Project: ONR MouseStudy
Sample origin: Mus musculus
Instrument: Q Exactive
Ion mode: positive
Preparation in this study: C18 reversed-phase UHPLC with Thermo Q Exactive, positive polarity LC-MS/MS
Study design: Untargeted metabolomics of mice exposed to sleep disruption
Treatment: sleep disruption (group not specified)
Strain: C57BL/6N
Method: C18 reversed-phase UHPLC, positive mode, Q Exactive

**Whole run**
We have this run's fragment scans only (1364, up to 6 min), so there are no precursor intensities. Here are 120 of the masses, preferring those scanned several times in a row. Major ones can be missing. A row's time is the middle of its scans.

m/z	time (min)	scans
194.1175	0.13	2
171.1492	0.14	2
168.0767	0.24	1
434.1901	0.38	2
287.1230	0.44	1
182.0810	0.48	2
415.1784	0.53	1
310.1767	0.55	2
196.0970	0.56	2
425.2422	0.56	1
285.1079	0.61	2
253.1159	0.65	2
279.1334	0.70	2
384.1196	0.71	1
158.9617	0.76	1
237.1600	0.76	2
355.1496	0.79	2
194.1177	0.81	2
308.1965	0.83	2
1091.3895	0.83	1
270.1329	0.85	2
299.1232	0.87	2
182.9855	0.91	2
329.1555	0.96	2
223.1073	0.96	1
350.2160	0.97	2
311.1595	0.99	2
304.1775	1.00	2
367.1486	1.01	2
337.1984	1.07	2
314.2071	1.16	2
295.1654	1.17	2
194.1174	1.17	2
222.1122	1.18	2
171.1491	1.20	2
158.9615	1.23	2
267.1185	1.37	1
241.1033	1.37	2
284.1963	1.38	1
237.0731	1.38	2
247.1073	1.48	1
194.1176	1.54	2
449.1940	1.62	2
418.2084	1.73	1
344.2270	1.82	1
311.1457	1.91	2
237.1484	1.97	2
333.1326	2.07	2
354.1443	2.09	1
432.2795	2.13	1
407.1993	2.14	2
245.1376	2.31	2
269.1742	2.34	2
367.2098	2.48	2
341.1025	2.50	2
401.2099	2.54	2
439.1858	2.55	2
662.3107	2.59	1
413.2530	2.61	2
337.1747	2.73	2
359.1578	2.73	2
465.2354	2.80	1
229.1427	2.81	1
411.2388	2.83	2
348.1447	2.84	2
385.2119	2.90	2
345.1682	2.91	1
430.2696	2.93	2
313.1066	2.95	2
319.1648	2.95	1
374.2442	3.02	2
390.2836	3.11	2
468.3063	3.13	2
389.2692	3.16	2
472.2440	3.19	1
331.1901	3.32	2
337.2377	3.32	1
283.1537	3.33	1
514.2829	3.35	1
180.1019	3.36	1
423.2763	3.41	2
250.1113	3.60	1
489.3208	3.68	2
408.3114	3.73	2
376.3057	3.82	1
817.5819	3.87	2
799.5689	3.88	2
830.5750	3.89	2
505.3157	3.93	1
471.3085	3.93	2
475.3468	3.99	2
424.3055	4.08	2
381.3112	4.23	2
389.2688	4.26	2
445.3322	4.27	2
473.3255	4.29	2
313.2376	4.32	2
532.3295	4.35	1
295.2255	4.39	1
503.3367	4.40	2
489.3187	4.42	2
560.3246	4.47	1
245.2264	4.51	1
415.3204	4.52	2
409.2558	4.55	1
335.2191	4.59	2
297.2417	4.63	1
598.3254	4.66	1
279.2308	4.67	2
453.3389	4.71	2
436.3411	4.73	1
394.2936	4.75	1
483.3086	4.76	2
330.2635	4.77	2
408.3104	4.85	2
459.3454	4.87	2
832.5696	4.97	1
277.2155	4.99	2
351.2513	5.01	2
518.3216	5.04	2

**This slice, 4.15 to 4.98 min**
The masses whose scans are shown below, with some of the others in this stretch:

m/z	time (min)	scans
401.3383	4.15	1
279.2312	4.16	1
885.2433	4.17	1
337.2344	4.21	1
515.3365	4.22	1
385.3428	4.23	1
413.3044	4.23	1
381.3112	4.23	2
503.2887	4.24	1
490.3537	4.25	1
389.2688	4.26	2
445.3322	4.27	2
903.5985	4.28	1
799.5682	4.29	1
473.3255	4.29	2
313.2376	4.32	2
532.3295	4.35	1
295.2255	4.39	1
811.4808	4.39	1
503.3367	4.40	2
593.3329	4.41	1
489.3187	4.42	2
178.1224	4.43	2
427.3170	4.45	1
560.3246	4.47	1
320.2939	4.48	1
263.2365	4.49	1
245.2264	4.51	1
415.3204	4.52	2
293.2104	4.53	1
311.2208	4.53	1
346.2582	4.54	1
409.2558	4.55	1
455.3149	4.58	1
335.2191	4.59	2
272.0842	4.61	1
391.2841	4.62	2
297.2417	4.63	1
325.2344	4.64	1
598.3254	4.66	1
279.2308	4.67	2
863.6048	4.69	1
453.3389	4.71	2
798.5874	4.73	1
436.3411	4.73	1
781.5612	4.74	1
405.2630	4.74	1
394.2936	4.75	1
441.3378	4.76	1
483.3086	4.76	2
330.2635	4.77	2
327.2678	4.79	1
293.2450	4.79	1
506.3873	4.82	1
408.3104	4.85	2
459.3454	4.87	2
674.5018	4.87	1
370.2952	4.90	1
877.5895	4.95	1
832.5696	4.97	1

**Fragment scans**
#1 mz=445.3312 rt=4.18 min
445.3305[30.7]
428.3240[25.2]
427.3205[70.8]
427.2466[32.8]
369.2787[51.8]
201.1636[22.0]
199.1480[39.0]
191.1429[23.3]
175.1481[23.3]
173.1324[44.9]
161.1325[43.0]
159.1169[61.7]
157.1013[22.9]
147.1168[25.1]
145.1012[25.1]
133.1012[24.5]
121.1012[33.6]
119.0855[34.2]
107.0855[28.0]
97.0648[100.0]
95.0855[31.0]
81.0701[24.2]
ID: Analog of Alisol B 23-acetate (CC(=O)OC(CC(C)C1=C2CC(O)C3C4(C)CCC(=O)C(C)(C)C4CCC3(C)C2(C)CC1)C1OC1(C)C); mass difference -70.0419, -C4H6O. Likely C28H44O4, observed as [M+H]+. Treat the relationship as a lead only.
Fragment ions: m/z 445.3305 C28H45O4+ (precursor) | m/z 201.1636 C15H21+ | m/z 199.1480 C15H19+ | m/z 191.1429 C13H19O+ | m/z 175.1481 C13H19+ | m/z 173.1324 C13H17+ | m/z 161.1325 C12H17+ | m/z 159.1169 C12H15+ | m/z 157.1013 C12H13+ | m/z 147.1168 C11H15+ | m/z 145.1012 C11H13+ | m/z 119.0855 C9H11+ | m/z 107.0855 C8H11+ | m/z 97.0648 C6H9O+ | m/z 95.0855 C7H11+ | m/z 81.0701 C6H9+

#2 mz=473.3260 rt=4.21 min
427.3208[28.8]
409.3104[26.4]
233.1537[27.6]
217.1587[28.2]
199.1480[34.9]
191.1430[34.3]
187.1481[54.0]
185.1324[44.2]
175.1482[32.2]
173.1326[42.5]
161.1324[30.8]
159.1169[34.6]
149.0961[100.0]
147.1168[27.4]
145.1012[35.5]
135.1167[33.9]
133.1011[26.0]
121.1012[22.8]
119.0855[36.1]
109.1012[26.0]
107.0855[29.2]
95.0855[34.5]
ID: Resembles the [M+H]+ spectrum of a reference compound (C=C(C)C1CCC2(C(=O)O)CCC3(C)C(CCC4C5(C)CCC(=O)C(C)(C)C5C(O)CC43C)C12, m/z 471.3469); the precursor differs by +O -CH2. So [M+H]+ of C29H44O5. The link is tentative.
Fragment ions: m/z 409.3104 C28H41O2+ (loss of CH2O2 + H2O) | m/z 233.1537 C15H21O2+ | m/z 217.1587 C15H21O+ | m/z 199.1480 C15H19+ | m/z 191.1430 C13H19O+ | m/z 187.1481 C14H19+ | m/z 185.1324 C14H17+ | m/z 175.1482 C13H19+ | m/z 173.1326 C13H17+ | m/z 161.1324 C12H17+ | m/z 159.1169 C12H15+ | m/z 149.0961 C10H13O+ | m/z 147.1168 C11H15+ | m/z 145.1012 C11H13+ | m/z 135.1167 C10H15+ | m/z 119.0855 C9H11+ | m/z 109.1012 C8H13+ | m/z 107.0855 C8H11+ | m/z 95.0855 C7H11+

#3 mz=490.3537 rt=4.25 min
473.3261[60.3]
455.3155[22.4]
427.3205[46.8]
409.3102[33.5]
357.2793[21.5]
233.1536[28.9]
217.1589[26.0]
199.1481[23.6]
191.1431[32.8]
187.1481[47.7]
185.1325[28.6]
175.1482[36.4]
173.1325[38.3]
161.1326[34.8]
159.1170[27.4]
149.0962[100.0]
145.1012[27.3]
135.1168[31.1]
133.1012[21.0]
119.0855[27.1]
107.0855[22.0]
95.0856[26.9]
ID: Comes out with scan 2, and together they fit one molecule, C29H44O5, as [M+H]+ there and [M+NH4]+ here. That would make the ion C29H48NO5+.
Fragment ions: m/z 473.3261 C29H45O5+ (loss of NH3) | m/z 455.3155 C29H43O4+ (loss of H2O + NH3) | m/z 427.3205 C28H43O3+ (loss of CH5NO2) | m/z 409.3102 C28H41O2+ | m/z 357.2793 C24H37O2+ (loss of C5H11NO3) | m/z 233.1536 C15H21O2+ | m/z 217.1589 C15H21O+ | m/z 199.1481 C15H19+ | m/z 191.1431 C13H19O+ | m/z 187.1481 C14H19+ | m/z 185.1325 C14H17+ | m/z 175.1482 C13H19+ | m/z 173.1325 C13H17+ | m/z 161.1326 C12H17+ | m/z 159.1170 C12H15+ | m/z 149.0962 C10H13O+ | m/z 145.1012 C11H13+ | m/z 135.1168 C10H15+ | m/z 119.0855 C9H11+ | m/z 107.0855 C8H11+ | m/z 95.0856 C7H11+

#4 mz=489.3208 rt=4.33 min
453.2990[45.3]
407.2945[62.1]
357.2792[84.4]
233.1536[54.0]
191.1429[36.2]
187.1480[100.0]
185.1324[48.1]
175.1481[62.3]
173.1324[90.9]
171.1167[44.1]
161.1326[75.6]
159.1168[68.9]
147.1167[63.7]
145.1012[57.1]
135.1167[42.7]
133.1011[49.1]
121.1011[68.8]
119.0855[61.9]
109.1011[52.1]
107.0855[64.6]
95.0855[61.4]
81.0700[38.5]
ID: Likely formula C29H44O6 ([M+H]+, ion C29H45O6+). (p = 0.79).
Fragment ions: m/z 453.2990 C29H41O4+ (loss of 2 H2O) | m/z 407.2945 C28H39O2+ | m/z 357.2792 C24H37O2+ (loss of C5H8O4) | m/z 233.1536 C15H21O2+ | m/z 191.1429 C13H19O+ | m/z 187.1480 C14H19+ | m/z 185.1324 C14H17+ | m/z 175.1481 C13H19+ | m/z 173.1324 C13H17+ | m/z 171.1167 C13H15+ | m/z 161.1326 C12H17+ | m/z 159.1168 C12H15+ | m/z 147.1167 C11H15+ | m/z 145.1012 C11H13+ | m/z 135.1167 C10H15+ | m/z 119.0855 C9H11+ | m/z 109.1011 C8H13+ | m/z 107.0855 C8H11+ | m/z 95.0855 C7H11+ | m/z 81.0700 C6H9+
Chance of each structure for C29H44O6 [M+H]+: CC1(C)CCC2(C(=O)O)CCC3=C(CCC4C3(C)CCC3C4(C)CC(O)C(O)C3(C)C(=O)O)C2C1 (16%) | not listed (84%)

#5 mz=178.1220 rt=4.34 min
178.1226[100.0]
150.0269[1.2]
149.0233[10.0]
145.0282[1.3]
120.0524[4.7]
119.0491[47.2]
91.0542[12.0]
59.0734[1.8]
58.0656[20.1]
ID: Ion formula C11H16NO+; adduct and structure open. (p = 1.00). Likely class: Benzene and substituted derivatives.
Fragment ions: m/z 178.1226 C11H16NO+ (precursor) | m/z 119.0491 C8H7O+ (loss of C3H9N) | m/z 91.0542 C7H7+ (loss of C4H9NO) | m/z 58.0656 C3H8N+ (loss of C8H8O)
Chance of each structure for C11H16NO [M]+: (3-formylphenyl)methyl-trimethylazanium, C[N+](C)(C)Cc1cccc(C=O)c1 (34%) | (2-formylphenyl)methyl-trimethylazanium, C[N+](C)(C)Cc1ccccc1C=O (27%) | trimethyl(phenacyl)azanium, C[N+](C)(C)CC(=O)c1ccccc1 (16%) | (4-formylphenyl)methyl-trimethylazanium, C[N+](C)(C)Cc1ccc(C=O)cc1 (4%) | not listed (19%)

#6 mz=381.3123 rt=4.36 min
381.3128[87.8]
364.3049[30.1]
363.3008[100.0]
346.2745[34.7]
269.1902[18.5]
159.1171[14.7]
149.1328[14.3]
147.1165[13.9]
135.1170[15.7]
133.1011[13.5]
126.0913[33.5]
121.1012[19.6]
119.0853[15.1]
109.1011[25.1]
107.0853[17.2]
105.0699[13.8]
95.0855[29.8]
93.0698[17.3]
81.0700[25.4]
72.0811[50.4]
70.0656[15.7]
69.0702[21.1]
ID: Ion formula C22H41N2O3+; adduct and structure open. (p = 0.99).
Fragment ions: m/z 381.3128 C22H41N2O3+ (precursor) | m/z 363.3008 C22H39N2O2+ (loss of H2O) | m/z 346.2745 C22H36NO2+ (loss of H2O + NH3) | m/z 159.1171 C12H15+ | m/z 149.1328 C11H17+ | m/z 147.1165 C11H15+ | m/z 135.1170 C10H15+ | m/z 126.0913 C7H12NO+ | m/z 119.0853 C9H11+ | m/z 109.1011 C8H13+ | m/z 107.0853 C8H11+ | m/z 105.0699 C8H9+ | m/z 95.0855 C7H11+ | m/z 93.0698 C7H9+ | m/z 81.0700 C6H9+ | m/z 72.0811 C4H10N+ | m/z 70.0656 C4H8N+ | m/z 69.0702 C5H9+

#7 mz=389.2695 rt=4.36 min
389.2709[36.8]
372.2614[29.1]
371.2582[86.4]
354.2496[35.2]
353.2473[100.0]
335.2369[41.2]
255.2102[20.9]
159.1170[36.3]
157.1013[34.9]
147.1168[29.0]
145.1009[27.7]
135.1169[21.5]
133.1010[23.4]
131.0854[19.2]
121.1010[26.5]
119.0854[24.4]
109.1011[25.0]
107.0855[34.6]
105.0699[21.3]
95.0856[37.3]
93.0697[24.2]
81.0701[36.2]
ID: Ion formula C24H37O4+; adduct and structure open. Possibly formed in the source. (p = 1.00).
Fragment ions: m/z 389.2709 C24H37O4+ (precursor) | m/z 371.2582 C24H35O3+ (loss of H2O) | m/z 353.2473 C24H33O2+ (loss of 2 H2O) | m/z 335.2369 C24H31O+ (loss of 3 H2O) | m/z 255.2102 C19H27+ (loss of C5H10O4) | m/z 159.1170 C12H15+ | m/z 157.1013 C12H13+ | m/z 147.1168 C11H15+ | m/z 145.1009 C11H13+ | m/z 135.1169 C10H15+ | m/z 131.0854 C10H11+ | m/z 119.0854 C9H11+ | m/z 109.1011 C8H13+ | m/z 107.0855 C8H11+ | m/z 105.0699 C8H9+ | m/z 95.0856 C7H11+ | m/z 93.0697 C7H9+ | m/z 81.0701 C6H9+

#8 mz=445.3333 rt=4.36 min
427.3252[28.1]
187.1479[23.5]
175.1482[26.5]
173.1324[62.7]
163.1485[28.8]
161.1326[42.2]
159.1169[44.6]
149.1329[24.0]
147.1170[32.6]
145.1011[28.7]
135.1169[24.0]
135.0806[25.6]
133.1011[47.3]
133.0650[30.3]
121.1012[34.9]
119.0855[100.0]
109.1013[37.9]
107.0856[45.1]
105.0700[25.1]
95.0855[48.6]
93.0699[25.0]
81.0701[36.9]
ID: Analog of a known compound (CC(C(O)C=CC(C)(C)O)C1CCC2(C)C3C(=O)C=C4C(CCC(O)C4(C)C)C3(C)CCC12C); mass difference -28.0313, -C2H4. Ion C28H45O4+, neutral C28H44O4. The scaffold is a hypothesis.
Fragment ions: m/z 187.1479 C14H19+ | m/z 175.1482 C13H19+ | m/z 173.1324 C13H17+ | m/z 163.1485 C12H19+ | m/z 161.1326 C12H17+ | m/z 159.1169 C12H15+ | m/z 149.1329 C11H17+ | m/z 147.1170 C11H15+ | m/z 145.1011 C11H13+ | m/z 135.1169 C10H15+ | m/z 135.0806 C9H11O+ | m/z 133.0650 C9H9O+ | m/z 119.0855 C9H11+ | m/z 109.1013 C8H13+ | m/z 107.0856 C8H11+ | m/z 105.0700 C8H9+ | m/z 95.0855 C7H11+ | m/z 93.0699 C7H9+ | m/z 81.0701 C6H9+

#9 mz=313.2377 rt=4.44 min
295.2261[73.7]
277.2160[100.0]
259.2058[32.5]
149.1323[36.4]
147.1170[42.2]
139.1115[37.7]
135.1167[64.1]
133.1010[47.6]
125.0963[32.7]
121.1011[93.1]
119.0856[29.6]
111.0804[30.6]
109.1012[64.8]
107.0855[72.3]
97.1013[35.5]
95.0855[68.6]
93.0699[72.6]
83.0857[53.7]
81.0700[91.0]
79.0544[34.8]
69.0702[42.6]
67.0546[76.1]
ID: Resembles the [M+H-H2O]+ spectrum of FA 18:2;O3 (m/z 311.2217); the precursor differs by +H2. That gives C18H33O4+. Suggests two more hydrogens (a reduced form). The link is tentative.
Fragment ions: m/z 295.2261 C18H31O3+ (loss of H2O) | m/z 277.2160 C18H29O2+ (loss of 2 H2O) | m/z 259.2058 C18H27O+ (loss of 3 H2O) | m/z 149.1323 C11H17+ (loss of C7H16O4) | m/z 147.1170 C11H15+ | m/z 139.1115 C9H15O+ (loss of C9H18O3) | m/z 135.1167 C10H15+ (loss of C8H18O4) | m/z 125.0963 C8H13O+ (loss of C10H20O3) | m/z 119.0856 C9H11+ | m/z 111.0804 C7H11O+ | m/z 109.1012 C8H13+ | m/z 107.0855 C8H11+ | m/z 97.1013 C7H13+ | m/z 95.0855 C7H11+ | m/z 93.0699 C7H9+ | m/z 83.0857 C6H11+ | m/z 81.0700 C6H9+ | m/z 79.0544 C6H7+ | m/z 69.0702 C5H9+ | m/z 67.0546 C5H7+

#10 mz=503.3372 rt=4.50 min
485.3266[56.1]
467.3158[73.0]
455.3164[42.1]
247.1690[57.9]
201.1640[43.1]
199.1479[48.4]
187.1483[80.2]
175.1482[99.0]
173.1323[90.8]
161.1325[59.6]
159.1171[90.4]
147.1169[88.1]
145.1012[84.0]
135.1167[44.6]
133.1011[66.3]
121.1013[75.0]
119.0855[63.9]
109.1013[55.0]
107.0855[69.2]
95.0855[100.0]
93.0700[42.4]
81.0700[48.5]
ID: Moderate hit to ilexgeninA, CC1CCC2(C(=O)O)CCC3(C)C(=CCC4C5(C)CCC(O)C(C)(C(=O)O)C5CCC43C)C2C1(C)O; C30H46O6 as [M+H]+. The formula is firmer than the structure.
Fragment ions: m/z 485.3266 C30H45O5+ (loss of H2O) | m/z 467.3158 C30H43O4+ (loss of 2 H2O) | m/z 247.1690 C16H23O2+ | m/z 201.1640 C15H21+ | m/z 199.1479 C15H19+ | m/z 187.1483 C14H19+ | m/z 175.1482 C13H19+ | m/z 173.1323 C13H17+ | m/z 161.1325 C12H17+ | m/z 159.1171 C12H15+ | m/z 147.1169 C11H15+ | m/z 145.1012 C11H13+ | m/z 135.1167 C10H15+ | m/z 119.0855 C9H11+ | m/z 109.1013 C8H13+ | m/z 107.0855 C8H11+ | m/z 95.0855 C7H11+ | m/z 93.0700 C7H9+ | m/z 81.0700 C6H9+

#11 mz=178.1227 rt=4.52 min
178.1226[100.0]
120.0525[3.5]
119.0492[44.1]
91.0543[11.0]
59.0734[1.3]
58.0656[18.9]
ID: Ion formula C11H16NO+; adduct and structure open. (p = 1.00).
Fragment ions: m/z 178.1226 C11H16NO+ (precursor) | m/z 119.0492 C8H7O+ (loss of C3H9N) | m/z 91.0543 C7H7+ (loss of C4H9NO) | m/z 58.0656 C3H8N+ (loss of C8H8O)
Chance of each structure for C11H16NO [M]+: (3-formylphenyl)methyl-trimethylazanium, C[N+](C)(C)Cc1cccc(C=O)c1 (34%) | (2-formylphenyl)methyl-trimethylazanium, C[N+](C)(C)Cc1ccccc1C=O (27%) | trimethyl(phenacyl)azanium, C[N+](C)(C)CC(=O)c1ccccc1 (16%) | (4-formylphenyl)methyl-trimethylazanium, C[N+](C)(C)Cc1ccc(C=O)cc1 (4%) | not listed (19%)

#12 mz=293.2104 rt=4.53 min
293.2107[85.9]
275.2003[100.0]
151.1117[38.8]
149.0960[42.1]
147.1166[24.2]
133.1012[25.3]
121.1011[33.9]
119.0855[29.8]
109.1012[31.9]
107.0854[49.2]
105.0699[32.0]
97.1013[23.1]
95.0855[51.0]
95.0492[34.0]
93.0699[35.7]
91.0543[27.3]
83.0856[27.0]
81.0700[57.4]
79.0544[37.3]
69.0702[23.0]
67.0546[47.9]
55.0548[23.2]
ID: Ion formula C18H29O3+; adduct and structure open. (p = 1.00).
Fragment ions: m/z 293.2107 C18H29O3+ (precursor) | m/z 275.2003 C18H27O2+ (loss of H2O) | m/z 151.1117 C10H15O+ (loss of C8H14O2) | m/z 149.0960 C10H13O+ (loss of C8H16O2) | m/z 147.1166 C11H15+ (loss of C7H14O3) | m/z 119.0855 C9H11+ (loss of C9H18O3) | m/z 109.1012 C8H13+ (loss of C10H16O3) | m/z 107.0854 C8H11+ (loss of C10H18O3) | m/z 105.0699 C8H9+ (loss of C10H20O3) | m/z 97.1013 C7H13+ (loss of C11H16O3) | m/z 95.0855 C7H11+ (loss of C11H18O3) | m/z 95.0492 C6H7O+ (loss of C12H22O2) | m/z 93.0699 C7H9+ | m/z 91.0543 C7H7+ | m/z 83.0856 C6H11+ | m/z 81.0700 C6H9+ | m/z 79.0544 C6H7+ | m/z 69.0702 C5H9+ | m/z 67.0546 C5H7+ | m/z 55.0548 C4H7+

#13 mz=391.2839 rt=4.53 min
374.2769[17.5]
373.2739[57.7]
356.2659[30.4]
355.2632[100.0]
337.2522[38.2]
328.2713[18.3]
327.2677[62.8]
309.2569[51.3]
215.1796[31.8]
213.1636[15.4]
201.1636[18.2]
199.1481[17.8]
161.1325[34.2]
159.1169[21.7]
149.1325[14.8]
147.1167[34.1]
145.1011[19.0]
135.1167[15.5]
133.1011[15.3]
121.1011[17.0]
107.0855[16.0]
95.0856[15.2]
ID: [M+H]+, C24H38O4, O=C(O)CCC(C)C1CCC2C3CCC4CC(O)CCC4(C)C3CC(=O)C12C, 12-Ketolithocholic acid [level 2].
Fragment ions: m/z 373.2739 C24H37O3+ (loss of H2O) | m/z 355.2632 C24H35O2+ (loss of 2 H2O) | m/z 337.2522 C24H33O+ (loss of 3 H2O) | m/z 327.2677 C23H35O+ (loss of CH2O2 + H2O) | m/z 309.2569 C23H33+ | m/z 215.1796 C16H23+ (loss of C8H16O4) | m/z 213.1636 C16H21+ (loss of C8H18O4) | m/z 201.1636 C15H21+ (loss of C9H18O4) | m/z 199.1481 C15H19+ (loss of C9H20O4) | m/z 161.1325 C12H17+ | m/z 159.1169 C12H15+ | m/z 149.1325 C11H17+ | m/z 147.1167 C11H15+ | m/z 145.1011 C11H13+ | m/z 135.1167 C10H15+ | m/z 107.0855 C8H11+ | m/z 95.0856 C7H11+

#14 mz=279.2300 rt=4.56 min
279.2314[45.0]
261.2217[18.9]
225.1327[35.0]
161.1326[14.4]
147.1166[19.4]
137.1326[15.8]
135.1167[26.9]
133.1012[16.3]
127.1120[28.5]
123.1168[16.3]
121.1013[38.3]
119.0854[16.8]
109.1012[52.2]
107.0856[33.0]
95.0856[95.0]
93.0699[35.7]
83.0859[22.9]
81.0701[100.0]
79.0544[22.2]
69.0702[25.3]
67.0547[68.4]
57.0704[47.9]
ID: Ion formula C18H31O2+; adduct and structure open. (p = 1.00).
Fragment ions: m/z 279.2314 C18H31O2+ (precursor) | m/z 261.2217 C18H29O+ (loss of H2O) | m/z 161.1326 C12H17+ (loss of C6H14O2) | m/z 147.1166 C11H15+ (loss of C7H16O2) | m/z 137.1326 C10H17+ (loss of C8H14O2) | m/z 135.1167 C10H15+ (loss of C8H16O2) | m/z 127.1120 C8H15O+ (loss of C10H16O) | m/z 123.1168 C9H15+ (loss of C9H16O2) | m/z 119.0854 C9H11+ (loss of C9H20O2) | m/z 109.1012 C8H13+ (loss of C10H18O2) | m/z 107.0856 C8H11+ (loss of C10H20O2) | m/z 95.0856 C7H11+ (loss of C11H20O2) | m/z 93.0699 C7H9+ (loss of C11H22O2) | m/z 83.0859 C6H11+ (loss of C12H20O2) | m/z 81.0701 C6H9+ (loss of C12H22O2) | m/z 79.0544 C6H7+ | m/z 69.0702 C5H9+ | m/z 67.0547 C5H7+ | m/z 57.0704 C4H9+

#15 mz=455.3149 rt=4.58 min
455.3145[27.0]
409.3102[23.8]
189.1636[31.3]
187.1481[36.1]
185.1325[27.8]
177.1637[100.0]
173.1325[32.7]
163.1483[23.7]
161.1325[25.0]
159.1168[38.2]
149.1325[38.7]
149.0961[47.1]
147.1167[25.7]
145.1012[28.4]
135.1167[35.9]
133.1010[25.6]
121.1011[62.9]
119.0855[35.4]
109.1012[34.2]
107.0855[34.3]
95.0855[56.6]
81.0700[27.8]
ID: Level 3: related to the [M+H-H2O]+ ion of Asiatic Acid, CC1CCC2(C(=O)O)CCC3(C)C(=CCC4C5(C)CC(O)C(O)C(C)(CO)C5CCC43C)C2C1C, with -CH4 (-16.0313 Da). Ion formula C29H43O4+. Treat the relationship as a lead only.
Fragment ions: m/z 455.3145 C29H43O4+ (precursor) | m/z 409.3102 C28H41O2+ (loss of CH2O2) | m/z 189.1636 C14H21+ | m/z 187.1481 C14H19+ | m/z 185.1325 C14H17+ | m/z 177.1637 C13H21+ | m/z 173.1325 C13H17+ | m/z 163.1483 C12H19+ | m/z 161.1325 C12H17+ | m/z 159.1168 C12H15+ | m/z 149.1325 C11H17+ | m/z 147.1167 C11H15+ | m/z 145.1012 C11H13+ | m/z 135.1167 C10H15+ | m/z 119.0855 C9H11+ | m/z 109.1012 C8H13+ | m/z 107.0855 C8H11+ | m/z 95.0855 C7H11+ | m/z 81.0700 C6H9+

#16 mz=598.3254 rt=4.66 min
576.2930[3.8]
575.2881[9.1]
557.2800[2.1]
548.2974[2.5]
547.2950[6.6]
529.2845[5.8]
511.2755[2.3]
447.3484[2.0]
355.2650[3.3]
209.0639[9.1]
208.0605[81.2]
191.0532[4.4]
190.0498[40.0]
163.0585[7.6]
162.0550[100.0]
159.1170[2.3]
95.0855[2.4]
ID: Tentative formulas, best first: C27H52NO11S+, score 0.36.

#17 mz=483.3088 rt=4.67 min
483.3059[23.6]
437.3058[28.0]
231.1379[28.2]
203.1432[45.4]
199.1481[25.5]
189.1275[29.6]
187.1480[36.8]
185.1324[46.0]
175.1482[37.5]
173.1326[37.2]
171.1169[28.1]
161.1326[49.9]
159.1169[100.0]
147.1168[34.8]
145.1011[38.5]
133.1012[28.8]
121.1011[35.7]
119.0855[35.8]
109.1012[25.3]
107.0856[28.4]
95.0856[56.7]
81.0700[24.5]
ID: Ion formula C30H43O5+; adduct and structure open. (p = 0.99).
Fragment ions: m/z 483.3059 C30H43O5+ (precursor) | m/z 437.3058 C29H41O3+ (loss of CH2O2) | m/z 231.1379 C15H19O2+ | m/z 203.1432 C14H19O+ | m/z 199.1481 C15H19+ | m/z 189.1275 C13H17O+ | m/z 187.1480 C14H19+ | m/z 185.1324 C14H17+ | m/z 175.1482 C13H19+ | m/z 173.1326 C13H17+ | m/z 171.1169 C13H15+ | m/z 161.1326 C12H17+ | m/z 159.1169 C12H15+ | m/z 147.1168 C11H15+ | m/z 145.1011 C11H13+ | m/z 119.0855 C9H11+ | m/z 109.1012 C8H13+ | m/z 107.0856 C8H11+ | m/z 95.0856 C7H11+ | m/z 81.0700 C6H9+

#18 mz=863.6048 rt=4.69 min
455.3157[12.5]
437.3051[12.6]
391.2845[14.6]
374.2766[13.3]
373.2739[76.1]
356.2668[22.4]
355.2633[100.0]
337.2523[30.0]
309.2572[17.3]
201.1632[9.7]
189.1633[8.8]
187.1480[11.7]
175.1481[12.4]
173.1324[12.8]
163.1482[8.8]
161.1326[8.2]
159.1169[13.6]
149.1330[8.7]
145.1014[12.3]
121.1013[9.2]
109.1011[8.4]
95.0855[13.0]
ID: Low-mass fragments fit 173.1324 C13H17+, 163.1482 C12H19+, 161.1326 C12H17+, 159.1169 C12H15+, 149.1330 C11H17+, 145.1014 C11H13+, 109.1011 C8H13+, 95.0855 C7H11+.

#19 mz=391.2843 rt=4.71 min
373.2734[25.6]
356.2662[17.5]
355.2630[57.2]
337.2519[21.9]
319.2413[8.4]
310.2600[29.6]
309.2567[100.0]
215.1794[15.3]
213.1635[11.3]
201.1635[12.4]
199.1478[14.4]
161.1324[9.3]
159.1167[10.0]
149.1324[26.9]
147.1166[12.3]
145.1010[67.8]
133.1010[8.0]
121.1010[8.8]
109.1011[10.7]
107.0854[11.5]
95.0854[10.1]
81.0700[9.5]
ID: Putatively 12-Ketolithocholic acid (C24H38O4, [M+H]+): CC(CCC(=O)O)C1CCC2C3CCC4CC(O)CCC4(C)C3CC(=O)C12C.
Fragment ions: m/z 373.2734 C24H37O3+ (loss of H2O) | m/z 355.2630 C24H35O2+ (loss of 2 H2O) | m/z 337.2519 C24H33O+ (loss of 3 H2O) | m/z 319.2413 C24H31+ | m/z 309.2567 C23H33+ | m/z 215.1794 C16H23+ (loss of C8H16O4) | m/z 213.1635 C16H21+ (loss of C8H18O4) | m/z 201.1635 C15H21+ (loss of C9H18O4) | m/z 199.1478 C15H19+ (loss of C9H20O4) | m/z 161.1324 C12H17+ | m/z 159.1167 C12H15+ | m/z 149.1324 C11H17+ | m/z 147.1166 C11H15+ | m/z 145.1010 C11H13+ | m/z 109.1011 C8H13+ | m/z 107.0854 C8H11+ | m/z 95.0854 C7H11+ | m/z 81.0700 C6H9+

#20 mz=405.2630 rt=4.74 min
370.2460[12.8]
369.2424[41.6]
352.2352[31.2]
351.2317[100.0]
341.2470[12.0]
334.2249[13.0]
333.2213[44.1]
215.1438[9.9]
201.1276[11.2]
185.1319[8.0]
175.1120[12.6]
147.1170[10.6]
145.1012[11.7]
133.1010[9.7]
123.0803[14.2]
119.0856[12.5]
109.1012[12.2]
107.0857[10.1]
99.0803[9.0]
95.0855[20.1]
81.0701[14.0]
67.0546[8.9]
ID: Likely formula C24H36O5 ([M+H]+, ion C24H37O5+). (p = 0.93).
Fragment ions: m/z 369.2424 C24H33O3+ (loss of 2 H2O) | m/z 351.2317 C24H31O2+ (loss of 3 H2O) | m/z 341.2470 C23H33O2+ (loss of CH2O2 + H2O) | m/z 333.2213 C24H29O+ | m/z 215.1438 C15H19O+ (loss of C9H18O4) | m/z 201.1276 C14H17O+ | m/z 185.1319 C14H17+ | m/z 175.1120 C12H15O+ | m/z 147.1170 C11H15+ | m/z 145.1012 C11H13+ | m/z 123.0803 C8H11O+ | m/z 119.0856 C9H11+ | m/z 109.1012 C8H13+ | m/z 107.0857 C8H11+ | m/z 99.0803 C6H11O+ | m/z 95.0855 C7H11+ | m/z 81.0701 C6H9+ | m/z 67.0546 C5H7+
Chance of each structure for C24H36O5 [M+H]+: 6,7-diketolithocholic acid, CC(CCC(=O)O)C1CCC2C3C(=O)C(=O)C4CC(O)CCC4(C)C3CCC12C (7%) | 2beta,3beta-Dihydroxy-6-oxo-5alpha-chol-7-en-24-oic acid, CC(CCC(=O)O)C1CCC2C3=CC(=O)C4CC(O)C(O)CC4(C)C3CCC21C (4%) | not listed (89%)

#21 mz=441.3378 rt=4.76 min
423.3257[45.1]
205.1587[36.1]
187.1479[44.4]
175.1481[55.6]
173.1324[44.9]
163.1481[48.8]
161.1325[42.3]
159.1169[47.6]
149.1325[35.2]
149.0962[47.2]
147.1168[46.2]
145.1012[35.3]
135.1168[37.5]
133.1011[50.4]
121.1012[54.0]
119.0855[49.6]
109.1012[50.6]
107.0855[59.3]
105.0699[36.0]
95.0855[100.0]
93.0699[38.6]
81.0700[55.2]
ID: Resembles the [M+H-H2O]+ spectrum of Asiatic Acid (CC1CCC2(C(=O)O)CCC3(C)C(=CCC4C5(C)CC(O)C(O)C(C)(CO)C5CCC43C)C2C1C, m/z 471.3469); the precursor differs by -CH2O. Ion formula C29H45O3+. The scaffold is a hypothesis.
Fragment ions: m/z 423.3257 C29H43O2+ (loss of H2O) | m/z 205.1587 C14H21O+ | m/z 187.1479 C14H19+ | m/z 175.1481 C13H19+ | m/z 173.1324 C13H17+ | m/z 163.1481 C12H19+ | m/z 161.1325 C12H17+ | m/z 159.1169 C12H15+ | m/z 149.1325 C11H17+ | m/z 147.1168 C11H15+ | m/z 145.1012 C11H13+ | m/z 135.1168 C10H15+ | m/z 119.0855 C9H11+ | m/z 109.1012 C8H13+ | m/z 107.0855 C8H11+ | m/z 105.0699 C8H9+ | m/z 95.0855 C7H11+ | m/z 93.0699 C7H9+ | m/z 81.0700 C6H9+

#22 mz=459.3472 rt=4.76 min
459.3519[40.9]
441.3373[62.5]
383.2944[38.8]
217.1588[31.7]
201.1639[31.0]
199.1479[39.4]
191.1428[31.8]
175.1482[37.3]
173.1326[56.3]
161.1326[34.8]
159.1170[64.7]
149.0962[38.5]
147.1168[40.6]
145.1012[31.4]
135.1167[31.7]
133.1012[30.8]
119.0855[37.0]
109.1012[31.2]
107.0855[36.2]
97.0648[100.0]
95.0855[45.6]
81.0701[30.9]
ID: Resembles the [M+H]+ spectrum of Alisol B 23-acetate (CC(=O)OC(CC(C)C1=C2CC(O)C3C4(C)CCC(=O)C(C)(C)C4CCC3(C)C2(C)CC1)C1OC1(C)C, m/z 515.3731); the precursor differs by -C3H4O. Likely C29H46O4, observed as [M+H]+. The link is tentative.
Fragment ions: m/z 459.3519 C29H47O4+ (precursor) | m/z 217.1588 C15H21O+ | m/z 201.1639 C15H21+ | m/z 199.1479 C15H19+ | m/z 191.1428 C13H19O+ | m/z 175.1482 C13H19+ | m/z 173.1326 C13H17+ | m/z 161.1326 C12H17+ | m/z 159.1170 C12H15+ | m/z 149.0962 C10H13O+ | m/z 147.1168 C11H15+ | m/z 145.1012 C11H13+ | m/z 135.1167 C10H15+ | m/z 119.0855 C9H11+ | m/z 109.1012 C8H13+ | m/z 107.0855 C8H11+ | m/z 97.0648 C6H9O+ | m/z 95.0855 C7H11+ | m/z 81.0701 C6H9+

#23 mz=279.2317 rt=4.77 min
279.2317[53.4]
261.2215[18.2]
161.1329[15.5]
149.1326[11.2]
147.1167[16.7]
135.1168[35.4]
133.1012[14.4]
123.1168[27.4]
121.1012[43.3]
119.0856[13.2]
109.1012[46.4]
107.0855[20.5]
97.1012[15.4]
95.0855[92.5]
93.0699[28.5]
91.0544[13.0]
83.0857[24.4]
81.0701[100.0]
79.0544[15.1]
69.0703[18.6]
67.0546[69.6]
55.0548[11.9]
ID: Ion formula C18H31O2+; adduct and structure open. (p = 1.00). Likely class: Fatty Acyls.
Fragment ions: m/z 279.2317 C18H31O2+ (precursor) | m/z 261.2215 C18H29O+ (loss of H2O) | m/z 161.1329 C12H17+ (loss of C6H14O2) | m/z 149.1326 C11H17+ (loss of C7H14O2) | m/z 147.1167 C11H15+ (loss of C7H16O2) | m/z 135.1168 C10H15+ (loss of C8H16O2) | m/z 123.1168 C9H15+ (loss of C9H16O2) | m/z 119.0856 C9H11+ (loss of C9H20O2) | m/z 109.1012 C8H13+ (loss of C10H18O2) | m/z 107.0855 C8H11+ (loss of C10H20O2) | m/z 97.1012 C7H13+ (loss of C11H18O2) | m/z 95.0855 C7H11+ (loss of C11H20O2) | m/z 93.0699 C7H9+ (loss of C11H22O2) | m/z 91.0544 C7H7+ (loss of C11H24O2) | m/z 83.0857 C6H11+ (loss of C12H20O2) | m/z 81.0701 C6H9+ (loss of C12H22O2) | m/z 79.0544 C6H7+ | m/z 69.0703 C5H9+ | m/z 67.0546 C5H7+ | m/z 55.0548 C4H7+

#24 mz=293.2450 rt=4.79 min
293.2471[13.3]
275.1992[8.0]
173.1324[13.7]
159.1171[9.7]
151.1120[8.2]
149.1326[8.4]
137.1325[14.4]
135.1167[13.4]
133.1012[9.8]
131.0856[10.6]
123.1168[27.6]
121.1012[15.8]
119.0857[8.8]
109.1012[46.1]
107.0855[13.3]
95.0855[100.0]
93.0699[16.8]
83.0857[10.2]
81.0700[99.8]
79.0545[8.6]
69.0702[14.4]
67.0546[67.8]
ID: A weak lead: FA 18:3 methyl ester, C19H32O2, [M+H]+. (p = 0.59).
Fragment ions: m/z 293.2471 C19H33O2+ (precursor) | m/z 159.1171 C12H15+ | m/z 151.1120 C10H15O+ (loss of C9H18O) | m/z 149.1326 C11H17+ (loss of C8H16O2) | m/z 137.1325 C10H17+ (loss of C9H16O2) | m/z 135.1167 C10H15+ (loss of C9H18O2) | m/z 131.0856 C10H11+ | m/z 123.1168 C9H15+ (loss of C10H18O2) | m/z 119.0857 C9H11+ (loss of C10H22O2) | m/z 109.1012 C8H13+ (loss of C11H20O2) | m/z 107.0855 C8H11+ (loss of C11H22O2) | m/z 95.0855 C7H11+ (loss of C12H22O2) | m/z 93.0699 C7H9+ | m/z 83.0857 C6H11+ | m/z 81.0700 C6H9+ | m/z 79.0545 C6H7+ | m/z 69.0702 C5H9+ | m/z 67.0546 C5H7+

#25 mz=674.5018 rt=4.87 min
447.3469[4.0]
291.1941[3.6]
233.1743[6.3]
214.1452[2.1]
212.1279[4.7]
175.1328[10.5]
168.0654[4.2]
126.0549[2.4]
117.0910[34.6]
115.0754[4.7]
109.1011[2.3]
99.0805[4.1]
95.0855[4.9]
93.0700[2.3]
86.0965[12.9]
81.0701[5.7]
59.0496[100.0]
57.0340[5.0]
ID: [M+NH4]+ of C33H68O12, probably PPG (11), CC(O)COC(C)COC(C)COC(C)COC(C)COC(C)COC(C)COC(C)COC(C)COC(C)COC(C)CO. A better scan would help confirm this. (p = 0.79).
Fragment ions: m/z 233.1743 C12H25O4+ | m/z 212.1279 C11H18NO3+ | m/z 175.1328 C9H19O3+ | m/z 168.0654 C8H10NO3+ | m/z 117.0910 C6H13O2+ | m/z 115.0754 C6H11O2+ | m/z 99.0805 C6H11O+ | m/z 95.0855 C7H11+ | m/z 81.0701 C6H9+ | m/z 59.0496 C3H7O+ | m/z 57.0340 C3H5O+
Chance of each structure for C33H68O12 [M+NH4]+: PPG (11), CC(O)COC(C)COC(C)COC(C)COC(C)COC(C)COC(C)COC(C)COC(C)COC(C)COC(C)CO (79%) | not listed (21%)

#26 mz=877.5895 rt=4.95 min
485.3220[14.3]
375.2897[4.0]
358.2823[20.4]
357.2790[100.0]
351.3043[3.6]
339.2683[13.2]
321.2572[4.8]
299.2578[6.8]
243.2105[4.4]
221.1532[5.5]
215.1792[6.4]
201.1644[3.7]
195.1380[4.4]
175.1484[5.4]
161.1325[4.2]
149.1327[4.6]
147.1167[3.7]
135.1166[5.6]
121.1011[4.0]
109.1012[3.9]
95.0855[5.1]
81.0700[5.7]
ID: Low-mass fragments fit 135.1166 C10H15+, 95.0855 C7H11+, 81.0700 C6H9+.

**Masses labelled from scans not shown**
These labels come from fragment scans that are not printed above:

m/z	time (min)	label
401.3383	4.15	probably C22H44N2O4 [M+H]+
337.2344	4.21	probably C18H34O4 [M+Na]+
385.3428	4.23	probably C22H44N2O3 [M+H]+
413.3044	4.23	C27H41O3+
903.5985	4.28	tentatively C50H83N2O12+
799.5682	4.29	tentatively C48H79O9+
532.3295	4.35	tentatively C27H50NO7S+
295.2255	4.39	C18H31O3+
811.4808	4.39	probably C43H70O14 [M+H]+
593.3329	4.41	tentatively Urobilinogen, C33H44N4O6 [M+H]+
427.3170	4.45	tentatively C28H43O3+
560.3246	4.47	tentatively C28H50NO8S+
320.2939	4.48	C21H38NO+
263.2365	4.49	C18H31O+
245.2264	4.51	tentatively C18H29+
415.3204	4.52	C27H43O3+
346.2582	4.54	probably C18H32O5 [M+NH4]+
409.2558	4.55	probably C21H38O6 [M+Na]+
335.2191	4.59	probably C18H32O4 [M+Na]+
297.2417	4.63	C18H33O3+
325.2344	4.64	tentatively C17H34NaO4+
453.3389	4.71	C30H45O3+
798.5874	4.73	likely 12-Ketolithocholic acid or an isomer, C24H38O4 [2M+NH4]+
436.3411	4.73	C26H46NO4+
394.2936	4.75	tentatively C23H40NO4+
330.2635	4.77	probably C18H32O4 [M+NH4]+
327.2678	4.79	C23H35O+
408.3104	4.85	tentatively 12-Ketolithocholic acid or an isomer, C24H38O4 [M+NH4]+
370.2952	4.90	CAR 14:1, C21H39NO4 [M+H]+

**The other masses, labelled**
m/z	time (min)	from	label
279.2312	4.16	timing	probably [M+H-2H2O]+ of the molecule that gives 337.2344 (C18H34O4)
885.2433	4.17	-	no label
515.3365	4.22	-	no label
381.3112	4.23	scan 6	C22H41N2O3+
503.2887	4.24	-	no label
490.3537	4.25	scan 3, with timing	probably [M+NH4]+ of the molecule that gives 473.3255 (C29H44O5)
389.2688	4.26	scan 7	C24H37O4+
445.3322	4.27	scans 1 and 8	probably C28H44O4 [M+H]+
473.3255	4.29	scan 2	probably C29H44O5 [M+H]+
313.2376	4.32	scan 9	C18H33O4+
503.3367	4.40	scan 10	tentatively ilexgeninA or an isomer, C30H46O6 [M+H]+
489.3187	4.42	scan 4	probably C29H44O6 [M+H]+
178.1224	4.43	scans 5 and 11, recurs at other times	C11H16NO+ (perhaps background, or a peak's tail)
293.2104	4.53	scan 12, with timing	probably [M+H-2H2O]+ of the molecule that gives 346.2582 (C18H32O5)
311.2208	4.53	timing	probably [M+H-H2O]+ of the molecule that gives 346.2582 (C18H32O5)
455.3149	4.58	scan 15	C29H43O4+
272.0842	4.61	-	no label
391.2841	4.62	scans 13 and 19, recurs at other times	putatively 12-Ketolithocholic acid, C24H38O4 [M+H]+ (perhaps background, or a peak's tail)
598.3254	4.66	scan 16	no label
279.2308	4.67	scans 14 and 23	C18H31O2+
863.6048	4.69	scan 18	no label
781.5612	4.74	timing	probably [2M+H]+ of the molecule that gives 798.5874 (likely 12-Ketolithocholic acid or an isomer)
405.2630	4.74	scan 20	probably C24H36O5 [M+H]+
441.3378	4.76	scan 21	C29H45O3+
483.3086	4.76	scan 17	C30H43O5+
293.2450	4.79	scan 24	tentatively FA 18:3 methyl ester, C19H32O2 [M+H]+
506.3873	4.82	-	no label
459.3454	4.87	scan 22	probably C29H46O4 [M+H]+
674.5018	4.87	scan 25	likely PPG (11), C33H68O12 [M+NH4]+, usually a lab contaminant
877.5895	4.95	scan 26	no label
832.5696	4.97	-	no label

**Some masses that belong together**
- At 4.21 min, 2 masses probably come from one molecule, C18H34O4: 337.2344 [M+Na]+ and 279.2312 [M+H-2H2O]+.
- At 4.29 min, 2 masses probably come from one molecule, C29H44O5: 473.3255 [M+H]+ and 490.3537 [M+NH4]+.
- At 4.54 min, 3 masses probably come from one molecule, C18H32O5: 346.2582 [M+NH4]+, 311.2208 [M+H-H2O]+ and 293.2104 [M+H-2H2O]+.
- At 4.73 min, 2 masses probably come from one molecule, likely 12-Ketolithocholic acid or an isomer (C24H38O4): 798.5874 [2M+NH4]+ and 781.5612 [2M+H]+.